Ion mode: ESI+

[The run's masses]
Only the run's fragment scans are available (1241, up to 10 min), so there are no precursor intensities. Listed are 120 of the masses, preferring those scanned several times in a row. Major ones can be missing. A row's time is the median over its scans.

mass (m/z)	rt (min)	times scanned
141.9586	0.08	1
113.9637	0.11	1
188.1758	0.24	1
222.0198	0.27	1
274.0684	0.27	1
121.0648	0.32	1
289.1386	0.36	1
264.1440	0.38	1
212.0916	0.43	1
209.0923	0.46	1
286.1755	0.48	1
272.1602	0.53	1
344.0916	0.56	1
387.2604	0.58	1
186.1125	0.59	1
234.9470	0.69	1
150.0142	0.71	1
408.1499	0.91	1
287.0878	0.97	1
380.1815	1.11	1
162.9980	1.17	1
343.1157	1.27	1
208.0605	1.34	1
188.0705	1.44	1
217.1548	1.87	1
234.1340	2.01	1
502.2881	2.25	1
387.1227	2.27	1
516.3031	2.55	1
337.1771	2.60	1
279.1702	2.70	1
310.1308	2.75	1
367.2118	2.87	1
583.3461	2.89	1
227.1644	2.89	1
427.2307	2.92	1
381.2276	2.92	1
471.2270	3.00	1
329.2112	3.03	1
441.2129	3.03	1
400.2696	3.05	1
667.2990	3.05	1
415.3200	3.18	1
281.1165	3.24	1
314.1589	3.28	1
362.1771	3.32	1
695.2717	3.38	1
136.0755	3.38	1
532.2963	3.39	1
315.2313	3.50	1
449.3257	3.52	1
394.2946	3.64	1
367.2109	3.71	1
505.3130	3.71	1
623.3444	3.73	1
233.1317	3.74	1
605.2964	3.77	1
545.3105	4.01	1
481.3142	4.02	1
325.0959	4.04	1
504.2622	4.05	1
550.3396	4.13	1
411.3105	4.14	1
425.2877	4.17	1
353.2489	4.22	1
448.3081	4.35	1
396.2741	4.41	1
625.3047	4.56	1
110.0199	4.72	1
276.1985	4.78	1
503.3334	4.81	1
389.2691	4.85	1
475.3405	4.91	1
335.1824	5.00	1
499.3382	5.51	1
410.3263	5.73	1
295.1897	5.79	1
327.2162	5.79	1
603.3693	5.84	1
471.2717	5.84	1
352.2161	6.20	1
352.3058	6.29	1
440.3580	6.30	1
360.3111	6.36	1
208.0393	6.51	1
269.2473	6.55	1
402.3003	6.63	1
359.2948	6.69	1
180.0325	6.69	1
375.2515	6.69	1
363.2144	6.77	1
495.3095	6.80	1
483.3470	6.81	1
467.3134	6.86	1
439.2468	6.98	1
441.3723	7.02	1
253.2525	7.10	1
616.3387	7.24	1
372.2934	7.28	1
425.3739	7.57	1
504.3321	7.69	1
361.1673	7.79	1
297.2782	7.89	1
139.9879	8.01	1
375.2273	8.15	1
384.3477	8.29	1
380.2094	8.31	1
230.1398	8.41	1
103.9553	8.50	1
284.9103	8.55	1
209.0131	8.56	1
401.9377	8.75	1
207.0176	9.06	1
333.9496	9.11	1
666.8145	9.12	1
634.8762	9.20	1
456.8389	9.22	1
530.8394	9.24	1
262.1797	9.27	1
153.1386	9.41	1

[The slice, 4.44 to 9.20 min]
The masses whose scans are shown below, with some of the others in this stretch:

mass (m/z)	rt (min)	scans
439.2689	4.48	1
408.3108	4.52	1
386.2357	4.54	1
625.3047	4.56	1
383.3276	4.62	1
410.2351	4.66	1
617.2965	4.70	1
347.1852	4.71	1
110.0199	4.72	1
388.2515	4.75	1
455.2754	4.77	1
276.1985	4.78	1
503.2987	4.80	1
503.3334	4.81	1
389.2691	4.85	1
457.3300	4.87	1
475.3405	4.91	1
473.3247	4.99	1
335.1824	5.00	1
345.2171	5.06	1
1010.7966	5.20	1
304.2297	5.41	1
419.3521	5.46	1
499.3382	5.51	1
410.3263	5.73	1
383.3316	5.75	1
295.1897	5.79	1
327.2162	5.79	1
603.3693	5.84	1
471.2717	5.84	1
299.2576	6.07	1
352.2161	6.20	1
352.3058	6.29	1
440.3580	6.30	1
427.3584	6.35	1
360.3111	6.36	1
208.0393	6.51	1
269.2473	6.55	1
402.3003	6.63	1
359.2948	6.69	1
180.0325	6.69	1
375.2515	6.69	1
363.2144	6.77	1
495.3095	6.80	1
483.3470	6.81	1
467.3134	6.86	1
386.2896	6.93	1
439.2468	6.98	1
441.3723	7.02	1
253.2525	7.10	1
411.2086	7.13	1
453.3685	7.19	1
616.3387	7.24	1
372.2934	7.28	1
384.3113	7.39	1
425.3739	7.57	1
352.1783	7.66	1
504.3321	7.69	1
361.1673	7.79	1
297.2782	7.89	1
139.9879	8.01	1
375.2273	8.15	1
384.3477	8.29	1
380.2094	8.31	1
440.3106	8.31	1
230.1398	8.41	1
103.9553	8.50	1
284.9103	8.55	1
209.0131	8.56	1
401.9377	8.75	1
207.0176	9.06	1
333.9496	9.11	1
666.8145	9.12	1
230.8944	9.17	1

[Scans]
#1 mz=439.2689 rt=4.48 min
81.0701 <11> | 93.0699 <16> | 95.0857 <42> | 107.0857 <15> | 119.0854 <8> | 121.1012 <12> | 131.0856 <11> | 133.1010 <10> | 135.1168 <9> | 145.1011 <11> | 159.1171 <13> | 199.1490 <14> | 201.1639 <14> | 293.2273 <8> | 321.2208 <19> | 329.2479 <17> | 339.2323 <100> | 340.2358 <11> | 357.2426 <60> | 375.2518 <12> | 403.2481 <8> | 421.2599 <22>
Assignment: The ion is C24H39O7+. (p = 0.93).
Annotated peaks:
81.0701 C6H9+
93.0699 C7H9+
95.0857 C7H11+
107.0857 C8H11+
119.0854 C9H11+
121.1012 C9H13+
131.0856 C10H11+
133.1010 C10H13+
135.1168 C10H15+
145.1011 C11H13+
159.1171 C12H15+
199.1490 C15H19+
201.1639 C15H21+
293.2273 C22H29+
321.2208 C23H29O+
329.2479 C22H33O2+
339.2323 C23H31O2+
357.2426 C23H33O3+
375.2518 C23H35O4+
403.2481 C24H35O5+
421.2599 C24H37O6+

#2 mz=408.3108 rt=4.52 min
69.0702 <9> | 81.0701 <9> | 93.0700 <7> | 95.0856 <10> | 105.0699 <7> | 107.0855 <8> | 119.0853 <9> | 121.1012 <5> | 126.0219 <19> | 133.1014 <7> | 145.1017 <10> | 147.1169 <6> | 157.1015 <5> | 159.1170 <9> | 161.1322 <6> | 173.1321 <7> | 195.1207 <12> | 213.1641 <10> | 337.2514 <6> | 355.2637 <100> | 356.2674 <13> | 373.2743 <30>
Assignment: The ion is C24H42NO4+. (p = 1.00). Class: Steroids and steroid derivatives.
Annotated peaks:
69.0702 C5H9+
81.0701 C6H9+
93.0700 C7H9+
95.0856 C7H11+
105.0699 C8H9+
107.0855 C8H11+
119.0853 C9H11+
121.1012 C9H13+
133.1014 C10H13+
145.1017 C11H13+
147.1169 C11H15+
157.1015 C12H13+
159.1170 C12H15+
161.1322 C12H17+
173.1321 C13H17+
213.1641 C16H21+
337.2514 C24H33O+
355.2637 C24H35O2+
373.2743 C24H37O3+
Possible structures for C24H38O4 [M+NH4]+ (probability):
37% Apocholic acid, CC(CCC(=O)O)C1CCC2=C3CCC4CC(O)CCC4(C)C3CC(O)C21C
7% 7alpha-hydroxy-3-oxo-5beta-cholan-24-oate, CC(CCC(=O)O)C1CCC2C3C(O)CC4CC(=O)CCC4(C)C3CCC12C
56% other

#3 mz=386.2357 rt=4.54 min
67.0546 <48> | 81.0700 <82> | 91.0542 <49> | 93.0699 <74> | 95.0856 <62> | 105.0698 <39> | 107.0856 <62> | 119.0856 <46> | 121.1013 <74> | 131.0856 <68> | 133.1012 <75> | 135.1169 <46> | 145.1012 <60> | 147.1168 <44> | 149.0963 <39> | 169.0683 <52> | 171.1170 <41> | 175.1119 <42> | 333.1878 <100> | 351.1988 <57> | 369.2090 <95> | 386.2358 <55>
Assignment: The ion is C20H36NO4S+. (p = 0.92).
Annotated peaks:
67.0546 C5H7+
81.0700 C6H9+
91.0542 C7H7+
93.0699 C7H9+
95.0856 C7H11+
105.0698 C8H9+
107.0856 C8H11+
119.0856 C9H11+
121.1013 C9H13+
131.0856 C10H11+
133.1012 C10H13+
135.1169 C10H15+
145.1012 C11H13+
147.1168 C11H15+
149.0963 C10H13O+
169.0683 C9H13OS+
171.1170 C13H15+
175.1119 C12H15O+
333.1878 C20H29O2S+
351.1988 C20H31O3S+
369.2090 C20H33O4S+
386.2358 C20H36NO4S+ (precursor)

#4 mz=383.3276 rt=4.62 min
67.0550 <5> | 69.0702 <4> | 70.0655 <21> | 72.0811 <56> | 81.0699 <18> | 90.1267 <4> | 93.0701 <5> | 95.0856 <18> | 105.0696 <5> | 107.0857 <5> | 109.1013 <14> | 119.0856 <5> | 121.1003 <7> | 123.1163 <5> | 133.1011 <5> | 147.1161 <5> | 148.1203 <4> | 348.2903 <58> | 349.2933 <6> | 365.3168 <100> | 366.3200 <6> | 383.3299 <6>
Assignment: Ion C22H43N2O3+, likely [M+H]+ of C22H42N2O3; structure open. (p = 0.97).
Annotated peaks:
67.0550 C5H7+
69.0702 C5H9+
70.0655 C4H8N+
72.0811 C4H10N+
81.0699 C6H9+
93.0701 C7H9+
95.0856 C7H11+
105.0696 C8H9+
107.0857 C8H11+
109.1013 C8H13+
119.0856 C9H11+
121.1003 C9H13+
123.1163 C9H15+
133.1011 C10H13+
147.1161 C11H15+
348.2903 C22H38NO2+
365.3168 C22H41N2O2+
383.3299 C22H43N2O3+ (precursor)

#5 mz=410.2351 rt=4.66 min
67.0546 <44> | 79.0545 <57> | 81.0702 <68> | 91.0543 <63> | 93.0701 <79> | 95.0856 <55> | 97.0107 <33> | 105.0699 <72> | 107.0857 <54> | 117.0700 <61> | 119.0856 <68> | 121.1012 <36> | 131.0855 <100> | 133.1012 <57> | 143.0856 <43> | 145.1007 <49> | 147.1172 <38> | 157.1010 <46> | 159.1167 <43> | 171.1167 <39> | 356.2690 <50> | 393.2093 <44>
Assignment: Formula only (level 4): ion C22H36NO4S+; adduct uncertain.
Annotated peaks:
67.0546 C5H7+
79.0545 C6H7+
81.0702 C6H9+
91.0543 C7H7+
93.0701 C7H9+
95.0856 C7H11+
97.0107 C5H5S+
105.0699 C8H9+
107.0857 C8H11+
117.0700 C9H9+
119.0856 C9H11+
121.1012 C9H13+
131.0855 C10H11+
133.1012 C10H13+
143.0856 C11H11+
145.1007 C11H13+
147.1172 C11H15+
157.1010 C12H13+
159.1167 C12H15+
171.1167 C13H15+
393.2093 C22H33O4S+

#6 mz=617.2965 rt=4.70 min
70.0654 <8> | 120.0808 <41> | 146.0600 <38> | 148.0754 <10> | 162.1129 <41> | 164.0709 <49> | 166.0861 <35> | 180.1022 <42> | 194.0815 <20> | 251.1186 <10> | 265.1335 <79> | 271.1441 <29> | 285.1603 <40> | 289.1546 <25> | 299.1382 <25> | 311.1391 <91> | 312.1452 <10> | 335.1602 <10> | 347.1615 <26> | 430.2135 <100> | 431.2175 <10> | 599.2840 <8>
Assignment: Ion C34H41N4O7+, likely [M+H]+ of C34H40N4O7; structure open. (p = 0.97).
Annotated peaks:
70.0654 C4H8N+
120.0808 C8H10N+
146.0600 C9H8NO+
148.0754 C9H10NO+
162.1129 C7H16NO3+
164.0709 C9H10NO2+
166.0861 C9H12NO2+
180.1022 C10H14NO2+
194.0815 C10H12NO3+
251.1186 C16H15N2O+
265.1335 C17H17N2O+
271.1441 C16H19N2O2+
285.1603 C17H21N2O2+
289.1546 C16H21N2O3+
299.1382 C17H19N2O3+
311.1391 C18H19N2O3+
335.1602 C17H23N2O5+
347.1615 C18H23N2O5+
430.2135 C26H28N3O3+
599.2840 C34H39N4O6+
Possible structures for C34H40N4O7 [M+H]+ (probability):
11% C=CC1=C(C)C(Cc2[nH]c(C3c4[nH]c(Cc5[nH]c(C=O)c(C)c5CC)c(C)c4C(O)C3C(=O)O)c(CCC(=O)O)c2C)NC1=O (in silico)
89% other

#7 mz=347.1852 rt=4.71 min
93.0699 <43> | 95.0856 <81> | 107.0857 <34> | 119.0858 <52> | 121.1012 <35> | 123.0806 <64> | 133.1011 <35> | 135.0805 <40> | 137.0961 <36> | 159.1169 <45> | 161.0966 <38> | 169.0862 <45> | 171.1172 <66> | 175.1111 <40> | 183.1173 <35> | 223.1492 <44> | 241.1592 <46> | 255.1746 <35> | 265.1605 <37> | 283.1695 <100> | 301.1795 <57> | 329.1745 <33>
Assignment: The ion is C20H27O5+. (p = 1.00).
Annotated peaks:
93.0699 C7H9+
95.0856 C7H11+
107.0857 C8H11+
119.0858 C9H11+
121.1012 C9H13+
123.0806 C8H11O+
133.1011 C10H13+
135.0805 C9H11O+
137.0961 C9H13O+
159.1169 C12H15+
161.0966 C11H13O+
169.0862 C9H13O3+
171.1172 C13H15+
175.1111 C12H15O+
183.1173 C14H15+
223.1492 C17H19+
241.1592 C17H21O+
255.1746 C18H23O+
283.1695 C19H23O2+
301.1795 C19H25O3+
329.1745 C20H25O4+

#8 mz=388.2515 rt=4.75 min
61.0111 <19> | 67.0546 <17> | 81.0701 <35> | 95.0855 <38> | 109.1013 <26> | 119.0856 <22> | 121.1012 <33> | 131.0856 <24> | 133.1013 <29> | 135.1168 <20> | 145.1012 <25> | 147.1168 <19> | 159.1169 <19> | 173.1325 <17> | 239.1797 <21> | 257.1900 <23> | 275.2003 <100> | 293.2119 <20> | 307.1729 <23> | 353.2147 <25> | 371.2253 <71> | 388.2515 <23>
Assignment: Ion formula probably C20H38NO4S+. (p = 0.79).
Annotated peaks:
61.0111 C2H5S+
67.0546 C5H7+
81.0701 C6H9+
95.0855 C7H11+
109.1013 C8H13+
119.0856 C9H11+
121.1012 C9H13+
131.0856 C10H11+
133.1013 C10H13+
135.1168 C10H15+
145.1012 C11H13+
147.1168 C11H15+
159.1169 C12H15+
173.1325 C13H17+
239.1797 C18H23+
257.1900 C18H25O+
275.2003 C18H27O2+
293.2119 C18H29O3+
307.1729 C18H27O2S+
353.2147 C20H33O3S+
371.2253 C20H35O4S+
388.2515 C20H38NO4S+ (precursor)

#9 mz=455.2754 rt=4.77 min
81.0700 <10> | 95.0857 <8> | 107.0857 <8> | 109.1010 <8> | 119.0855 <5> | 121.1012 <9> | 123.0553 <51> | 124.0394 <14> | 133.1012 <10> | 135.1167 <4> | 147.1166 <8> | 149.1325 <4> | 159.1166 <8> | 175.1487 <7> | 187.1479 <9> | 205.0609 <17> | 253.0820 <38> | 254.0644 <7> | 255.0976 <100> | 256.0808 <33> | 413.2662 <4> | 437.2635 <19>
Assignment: Ion formula probably C23H39N2O7+. (p = 0.78).
Annotated peaks:
81.0700 C6H9+
95.0857 C7H11+
107.0857 C8H11+
109.1010 C8H13+
119.0855 C9H11+
121.1012 C9H13+
123.0553 C6H7N2O+
124.0394 C6H6NO2+
133.1012 C10H13+
135.1167 C10H15+
147.1166 C11H15+
149.1325 C11H17+
159.1166 C12H15+
175.1487 C13H19+
187.1479 C14H19+
205.0609 C10H9N2O3+
253.0820 C11H13N2O5+
255.0976 C11H15N2O5+
256.0808 C11H14NO6+
437.2635 C23H37N2O6+

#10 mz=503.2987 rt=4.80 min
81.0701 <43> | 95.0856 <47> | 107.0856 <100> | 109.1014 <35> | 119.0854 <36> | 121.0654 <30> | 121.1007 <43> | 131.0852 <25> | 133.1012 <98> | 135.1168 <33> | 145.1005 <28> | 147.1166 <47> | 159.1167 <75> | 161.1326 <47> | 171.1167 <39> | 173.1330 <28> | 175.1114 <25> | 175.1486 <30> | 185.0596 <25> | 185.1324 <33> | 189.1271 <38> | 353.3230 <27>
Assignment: The ion is C29H43O7+. (p = 0.99).
Annotated peaks:
81.0701 C6H9+
95.0856 C7H11+
107.0856 C8H11+
109.1014 C8H13+
119.0854 C9H11+
121.0654 C8H9O+
121.1007 C9H13+
131.0852 C10H11+
133.1012 C10H13+
135.1168 C10H15+
145.1005 C11H13+
147.1166 C11H15+
159.1167 C12H15+
161.1326 C12H17+
171.1167 C13H15+
173.1330 C13H17+
175.1114 C12H15O+
175.1486 C13H19+
185.0596 C12H9O2+
185.1324 C14H17+
189.1271 C13H17O+

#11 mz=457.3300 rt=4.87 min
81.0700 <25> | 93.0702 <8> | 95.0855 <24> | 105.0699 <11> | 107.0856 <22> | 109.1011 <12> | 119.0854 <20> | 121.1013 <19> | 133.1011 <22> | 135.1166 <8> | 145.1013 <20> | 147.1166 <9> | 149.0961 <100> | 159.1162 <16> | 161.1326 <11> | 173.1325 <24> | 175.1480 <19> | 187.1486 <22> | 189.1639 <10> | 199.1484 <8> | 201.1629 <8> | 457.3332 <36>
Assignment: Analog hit: Methyl glycyrrhetinate | COC(=O)C1(C)CCC2(C)CCC3(C)C(=CC(=O)C4C5(C)CCC(O)C(C)(C)C5CCC43C)C2C1 | [M+H]+ | delta -28.0313 | -C2H4. Formula C29H44O4, [M+H]+. Treat the relationship as a lead only.
Annotated peaks:
81.0700 C6H9+
93.0702 C7H9+
95.0855 C7H11+
105.0699 C8H9+
107.0856 C8H11+
109.1011 C8H13+
119.0854 C9H11+
121.1013 C9H13+
133.1011 C10H13+
135.1166 C10H15+
145.1013 C11H13+
147.1166 C11H15+
149.0961 C10H13O+
159.1162 C12H15+
161.1326 C12H17+
173.1325 C13H17+
175.1480 C13H19+
187.1486 C14H19+
189.1639 C14H21+
199.1484 C15H19+
457.3332 C29H45O4+ (precursor)

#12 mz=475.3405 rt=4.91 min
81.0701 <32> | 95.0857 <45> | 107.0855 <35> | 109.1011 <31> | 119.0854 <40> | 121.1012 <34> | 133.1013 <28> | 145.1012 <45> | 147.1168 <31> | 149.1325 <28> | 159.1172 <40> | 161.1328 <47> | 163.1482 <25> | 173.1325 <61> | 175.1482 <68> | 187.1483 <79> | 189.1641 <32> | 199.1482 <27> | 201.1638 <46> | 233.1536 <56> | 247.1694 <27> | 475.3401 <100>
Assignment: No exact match. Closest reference: ilexgeninA, CC1CCC2(C(=O)O)CCC3(C)C(=CCC4C5(C)CCC(O)C(C)(C(=O)O)C5CCC43C)C2C1(C)O ([M+H]+ 503.3367), shifted by -27.9949 (-CO). Formula C29H46O5, [M+H]+. The link is tentative.
Annotated peaks:
81.0701 C6H9+
95.0857 C7H11+
107.0855 C8H11+
109.1011 C8H13+
119.0854 C9H11+
121.1012 C9H13+
133.1013 C10H13+
145.1012 C11H13+
147.1168 C11H15+
149.1325 C11H17+
159.1172 C12H15+
161.1328 C12H17+
163.1482 C12H19+
173.1325 C13H17+
175.1482 C13H19+
187.1483 C14H19+
189.1641 C14H21+
199.1482 C15H19+
201.1638 C15H21+
247.1694 C16H23O2+
475.3401 C29H47O5+ (precursor)

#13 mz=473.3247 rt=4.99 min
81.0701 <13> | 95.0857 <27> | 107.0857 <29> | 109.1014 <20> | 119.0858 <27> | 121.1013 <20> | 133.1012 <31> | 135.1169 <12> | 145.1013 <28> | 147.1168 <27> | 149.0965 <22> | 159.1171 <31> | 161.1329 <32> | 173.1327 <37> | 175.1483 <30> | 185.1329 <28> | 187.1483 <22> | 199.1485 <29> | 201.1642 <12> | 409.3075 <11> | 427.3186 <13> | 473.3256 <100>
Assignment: Ion C29H45O5+, likely [M+H]+ of C29H44O5; structure open. (p = 0.91).
Annotated peaks:
81.0701 C6H9+
95.0857 C7H11+
107.0857 C8H11+
109.1014 C8H13+
119.0858 C9H11+
121.1013 C9H13+
133.1012 C10H13+
135.1169 C10H15+
145.1013 C11H13+
147.1168 C11H15+
149.0965 C10H13O+
159.1171 C12H15+
161.1329 C12H17+
173.1327 C13H17+
175.1483 C13H19+
185.1329 C14H17+
187.1483 C14H19+
199.1485 C15H19+
201.1642 C15H21+
473.3256 C29H45O5+ (precursor)

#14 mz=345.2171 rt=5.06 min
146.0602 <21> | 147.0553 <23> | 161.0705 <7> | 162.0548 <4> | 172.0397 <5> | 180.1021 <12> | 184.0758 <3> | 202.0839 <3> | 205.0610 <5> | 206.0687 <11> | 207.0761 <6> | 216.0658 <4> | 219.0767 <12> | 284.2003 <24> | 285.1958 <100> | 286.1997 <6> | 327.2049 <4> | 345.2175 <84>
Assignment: Ion C20H29N2O3+, likely [M+H]+ of C20H28N2O3; structure open. (p = 0.86).
Annotated peaks:
146.0602 C9H8NO+
147.0553 C8H7N2O+
161.0705 C9H9N2O+
162.0548 C9H8NO2+
172.0397 C10H6NO2+
180.1021 C10H14NO2+
205.0610 C10H9N2O3+
206.0687 C10H10N2O3+•
207.0761 C10H11N2O3+
216.0658 C12H10NO3+
219.0767 C11H11N2O3+
284.2003 C19H26NO+
285.1958 C18H25N2O+
345.2175 C20H29N2O3+ (precursor)

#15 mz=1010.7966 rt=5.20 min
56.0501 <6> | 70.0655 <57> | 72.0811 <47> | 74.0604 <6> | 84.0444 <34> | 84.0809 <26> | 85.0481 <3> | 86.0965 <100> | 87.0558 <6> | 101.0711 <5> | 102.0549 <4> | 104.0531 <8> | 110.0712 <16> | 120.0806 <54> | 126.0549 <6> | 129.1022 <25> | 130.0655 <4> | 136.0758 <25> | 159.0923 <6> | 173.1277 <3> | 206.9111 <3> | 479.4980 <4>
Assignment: Fragments with one fitting formula: 159.0923 C10H11N2+, 136.0758 C8H10NO+, 129.1022 C6H13N2O+, 126.0549 C6H8NO2+, 120.0806 C8H10N+, 110.0712 C5H8N3+, 101.0711 C4H9N2O+, 87.0558 C3H7N2O+, 86.0965 C5H12N+, 84.0809 C5H10N+, 84.0444 C4H6NO+, 74.0604 C3H8NO+, 72.0811 C4H10N+, 70.0655 C4H8N+, 56.0501 C3H6N+. Possible markers: 136.0758 (tyrosine immonium), 120.0806 (phenylalanine immonium), 110.0712 (histidine immonium). No confident formula. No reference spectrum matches.

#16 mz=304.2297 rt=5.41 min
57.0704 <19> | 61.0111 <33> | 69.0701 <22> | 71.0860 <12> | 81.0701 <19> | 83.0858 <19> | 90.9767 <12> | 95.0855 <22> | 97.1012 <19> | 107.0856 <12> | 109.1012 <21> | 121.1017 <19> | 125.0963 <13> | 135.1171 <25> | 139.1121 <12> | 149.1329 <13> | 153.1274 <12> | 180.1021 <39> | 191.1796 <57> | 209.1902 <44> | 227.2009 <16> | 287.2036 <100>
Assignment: The ion is C16H34NO2S+. (p = 0.92).
Annotated peaks:
57.0704 C4H9+
61.0111 C2H5S+
69.0701 C5H9+
71.0860 C5H11+
81.0701 C6H9+
83.0858 C6H11+
95.0855 C7H11+
97.1012 C7H13+
107.0856 C8H11+
109.1012 C8H13+
121.1017 C9H13+
125.0963 C8H13O+
135.1171 C10H15+
139.1121 C9H15O+
149.1329 C11H17+
153.1274 C10H17O+
191.1796 C14H23+
209.1902 C14H25O+
227.2009 C14H27O2+
287.2036 C16H31O2S+

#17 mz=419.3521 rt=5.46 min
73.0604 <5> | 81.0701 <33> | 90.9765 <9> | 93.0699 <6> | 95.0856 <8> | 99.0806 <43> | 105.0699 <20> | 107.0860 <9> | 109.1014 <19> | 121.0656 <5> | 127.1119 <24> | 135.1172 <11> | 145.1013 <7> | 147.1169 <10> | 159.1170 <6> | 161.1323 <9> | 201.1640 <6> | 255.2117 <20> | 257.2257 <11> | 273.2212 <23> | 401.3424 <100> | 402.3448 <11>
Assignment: Ion C27H47O3+, likely [M+H]+ of C27H46O3; structure open. (p = 0.78). Class: Steroids and steroid derivatives.
Annotated peaks:
81.0701 C6H9+
93.0699 C7H9+
95.0856 C7H11+
99.0806 C6H11O+
105.0699 C8H9+
107.0860 C8H11+
109.1014 C8H13+
121.0656 C8H9O+
127.1119 C8H15O+
135.1172 C10H15+
145.1013 C11H13+
147.1169 C11H15+
159.1170 C12H15+
161.1323 C12H17+
201.1640 C15H21+
257.2257 C19H29+
273.2212 C19H29O+
401.3424 C27H45O2+

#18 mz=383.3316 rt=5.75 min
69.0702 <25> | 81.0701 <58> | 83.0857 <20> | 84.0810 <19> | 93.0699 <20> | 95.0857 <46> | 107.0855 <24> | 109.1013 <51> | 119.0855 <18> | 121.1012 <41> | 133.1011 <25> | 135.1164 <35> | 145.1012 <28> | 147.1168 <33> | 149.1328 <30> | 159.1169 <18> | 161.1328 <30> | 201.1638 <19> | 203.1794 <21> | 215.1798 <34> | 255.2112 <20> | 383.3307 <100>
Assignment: Fragments with one fitting formula: 161.1328 C12H17+, 159.1169 C12H15+, 149.1328 C11H17+, 147.1168 C11H15+, 145.1012 C11H13+, 135.1164 C10H15+, 133.1011 C10H13+, 121.1012 C9H13+, 119.0855 C9H11+, 109.1013 C8H13+, 107.0855 C8H11+, 95.0857 C7H11+, 93.0699 C7H9+, 84.0810 C5H10N+, 83.0857 C6H11+, 81.0701 C6H9+, 69.0702 C5H9+. Possible markers: 84.0810 (lysine or pipecolate immonium). No confident formula. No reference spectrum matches.

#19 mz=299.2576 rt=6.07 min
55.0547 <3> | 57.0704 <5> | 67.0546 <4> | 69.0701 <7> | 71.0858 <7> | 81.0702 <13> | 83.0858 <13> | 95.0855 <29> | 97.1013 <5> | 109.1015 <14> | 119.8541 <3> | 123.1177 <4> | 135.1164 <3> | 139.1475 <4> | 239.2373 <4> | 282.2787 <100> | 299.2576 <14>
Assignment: The ion is C18H35O3+. This scan alone may not settle the call. Some main peaks are unassigned, so the spectrum may be mixed.

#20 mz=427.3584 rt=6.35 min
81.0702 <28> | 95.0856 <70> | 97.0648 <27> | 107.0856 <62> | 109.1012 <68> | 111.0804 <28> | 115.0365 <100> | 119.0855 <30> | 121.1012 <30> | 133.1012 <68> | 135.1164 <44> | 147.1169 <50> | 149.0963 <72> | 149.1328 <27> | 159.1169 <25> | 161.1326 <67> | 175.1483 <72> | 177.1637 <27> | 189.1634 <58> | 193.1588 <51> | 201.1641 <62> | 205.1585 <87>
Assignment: The ion is C29H47O2+. (p = 0.99).
Annotated peaks:
81.0702 C6H9+
95.0856 C7H11+
97.0648 C6H9O+
107.0856 C8H11+
109.1012 C8H13+
111.0804 C7H11O+
119.0855 C9H11+
121.1012 C9H13+
133.1012 C10H13+
135.1164 C10H15+
147.1169 C11H15+
149.0963 C10H13O+
149.1328 C11H17+
159.1169 C12H15+
161.1326 C12H17+
175.1483 C13H19+
177.1637 C13H21+
189.1634 C14H21+
193.1588 C13H21O+
201.1641 C15H21+
205.1585 C14H21O+

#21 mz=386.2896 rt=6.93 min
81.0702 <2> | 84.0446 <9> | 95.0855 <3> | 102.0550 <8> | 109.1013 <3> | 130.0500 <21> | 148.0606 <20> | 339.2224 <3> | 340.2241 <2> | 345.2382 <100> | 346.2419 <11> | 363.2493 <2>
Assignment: The ion is C21H40NO5+. Some main peaks are unassigned, so the spectrum may be mixed.

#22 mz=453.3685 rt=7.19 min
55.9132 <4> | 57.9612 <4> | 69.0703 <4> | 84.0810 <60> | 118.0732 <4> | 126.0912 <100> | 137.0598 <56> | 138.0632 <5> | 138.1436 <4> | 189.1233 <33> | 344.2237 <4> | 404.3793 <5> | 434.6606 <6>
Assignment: Ion C26H49N2O4+, likely [M+H]+ of C26H48N2O4; structure open. (p = 0.95). Class: Carboxylic acids and derivatives.
Annotated peaks:
69.0703 C5H9+
84.0810 C5H10N+
126.0912 C7H12NO+
137.0598 C8H9O2+
189.1233 C8H17N2O3+

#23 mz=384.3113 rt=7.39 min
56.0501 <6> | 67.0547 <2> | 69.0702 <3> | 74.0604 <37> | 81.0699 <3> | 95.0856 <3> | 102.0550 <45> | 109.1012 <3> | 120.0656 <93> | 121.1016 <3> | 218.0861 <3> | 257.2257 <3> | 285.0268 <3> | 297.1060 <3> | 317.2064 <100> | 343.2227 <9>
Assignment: The ion is C22H42NO4+. (p = 1.00). Class: Carboxylic acids and derivatives.
Annotated peaks:
56.0501 C3H6N+
74.0604 C3H8NO+
102.0550 C4H8NO2+
120.0656 C4H10NO3+

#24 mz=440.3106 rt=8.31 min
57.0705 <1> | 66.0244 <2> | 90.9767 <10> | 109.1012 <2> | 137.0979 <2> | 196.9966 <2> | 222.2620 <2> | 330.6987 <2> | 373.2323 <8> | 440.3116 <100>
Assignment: Fragments with one fitting formula: 109.1012 C8H13+, 57.0705 C4H9+. No confident formula. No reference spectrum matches.

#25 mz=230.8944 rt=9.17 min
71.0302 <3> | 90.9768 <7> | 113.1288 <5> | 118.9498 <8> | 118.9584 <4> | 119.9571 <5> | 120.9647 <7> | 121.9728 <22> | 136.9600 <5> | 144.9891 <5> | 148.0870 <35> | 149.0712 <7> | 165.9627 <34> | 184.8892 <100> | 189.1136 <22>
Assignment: Reads as inorganic or metal-containing ion. This scan alone may not settle the call. (p = 0.78)

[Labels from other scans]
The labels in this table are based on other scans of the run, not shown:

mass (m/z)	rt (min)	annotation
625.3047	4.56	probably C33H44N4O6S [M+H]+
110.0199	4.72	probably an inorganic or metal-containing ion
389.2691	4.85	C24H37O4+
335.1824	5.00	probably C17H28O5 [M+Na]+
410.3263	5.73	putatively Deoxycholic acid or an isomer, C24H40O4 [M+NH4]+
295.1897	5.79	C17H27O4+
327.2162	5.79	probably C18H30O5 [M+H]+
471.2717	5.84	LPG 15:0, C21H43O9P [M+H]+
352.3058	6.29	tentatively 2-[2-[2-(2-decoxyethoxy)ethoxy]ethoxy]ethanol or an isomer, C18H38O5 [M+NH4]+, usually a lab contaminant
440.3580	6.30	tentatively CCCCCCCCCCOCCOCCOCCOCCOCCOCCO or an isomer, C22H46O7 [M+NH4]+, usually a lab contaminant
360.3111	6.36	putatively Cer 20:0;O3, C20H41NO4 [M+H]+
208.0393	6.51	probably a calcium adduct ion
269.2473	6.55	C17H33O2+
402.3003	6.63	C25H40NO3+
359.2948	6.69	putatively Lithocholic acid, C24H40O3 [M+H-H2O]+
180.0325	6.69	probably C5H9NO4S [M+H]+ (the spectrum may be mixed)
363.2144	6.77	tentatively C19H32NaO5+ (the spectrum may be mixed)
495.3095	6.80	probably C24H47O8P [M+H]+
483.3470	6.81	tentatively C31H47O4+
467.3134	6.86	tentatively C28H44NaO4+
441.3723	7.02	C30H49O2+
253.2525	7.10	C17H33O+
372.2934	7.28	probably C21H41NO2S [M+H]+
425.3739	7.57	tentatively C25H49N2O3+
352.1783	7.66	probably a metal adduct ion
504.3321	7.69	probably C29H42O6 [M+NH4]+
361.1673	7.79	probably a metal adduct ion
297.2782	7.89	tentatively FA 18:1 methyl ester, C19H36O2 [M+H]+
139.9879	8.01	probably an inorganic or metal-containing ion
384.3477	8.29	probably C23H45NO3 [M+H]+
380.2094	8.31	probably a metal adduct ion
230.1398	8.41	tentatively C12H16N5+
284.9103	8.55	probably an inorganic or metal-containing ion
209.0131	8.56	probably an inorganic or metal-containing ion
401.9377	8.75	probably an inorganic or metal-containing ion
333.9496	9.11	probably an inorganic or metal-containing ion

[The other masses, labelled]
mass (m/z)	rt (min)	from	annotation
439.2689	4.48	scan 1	C24H39O7+
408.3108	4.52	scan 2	C24H42NO4+
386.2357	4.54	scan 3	C20H36NO4S+
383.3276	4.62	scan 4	probably C22H42N2O3 [M+H]+
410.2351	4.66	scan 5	C22H36NO4S+
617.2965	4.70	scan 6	probably C34H40N4O7 [M+H]+
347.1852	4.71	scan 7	C20H27O5+
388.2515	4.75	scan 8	tentatively C20H38NO4S+
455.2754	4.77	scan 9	tentatively C23H39N2O7+
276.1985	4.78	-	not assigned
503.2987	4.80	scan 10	C29H43O7+
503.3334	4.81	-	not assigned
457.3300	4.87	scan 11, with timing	probably [M+H-H2O]+ of the molecule that gives 475.3405 (C29H46O5)
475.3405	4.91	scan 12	probably C29H46O5 [M+H]+
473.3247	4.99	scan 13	probably C29H44O5 [M+H]+
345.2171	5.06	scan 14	probably C20H28N2O3 [M+H]+
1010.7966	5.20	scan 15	not assigned
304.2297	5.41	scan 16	C16H34NO2S+
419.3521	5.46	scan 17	probably C27H46O3 [M+H]+
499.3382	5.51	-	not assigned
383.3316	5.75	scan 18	not assigned
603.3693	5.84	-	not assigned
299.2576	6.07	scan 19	probably C18H35O3+ (the spectrum may be mixed)
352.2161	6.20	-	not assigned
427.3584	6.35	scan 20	C29H47O2+
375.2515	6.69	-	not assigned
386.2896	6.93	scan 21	probably C21H40NO5+ (the spectrum may be mixed)
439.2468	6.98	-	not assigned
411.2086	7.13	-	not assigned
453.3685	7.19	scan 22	probably C26H48N2O4 [M+H]+
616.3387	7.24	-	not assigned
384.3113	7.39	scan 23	C22H42NO4+
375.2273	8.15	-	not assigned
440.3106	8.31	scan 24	not assigned
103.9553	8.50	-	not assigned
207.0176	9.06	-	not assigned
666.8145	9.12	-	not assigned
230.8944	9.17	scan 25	probably an inorganic or metal-containing ion

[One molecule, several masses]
- At 4.91 min, 2 masses probably come from one molecule, C29H46O5: 475.3405 [M+H]+ and 457.3300 [M+H-H2O]+.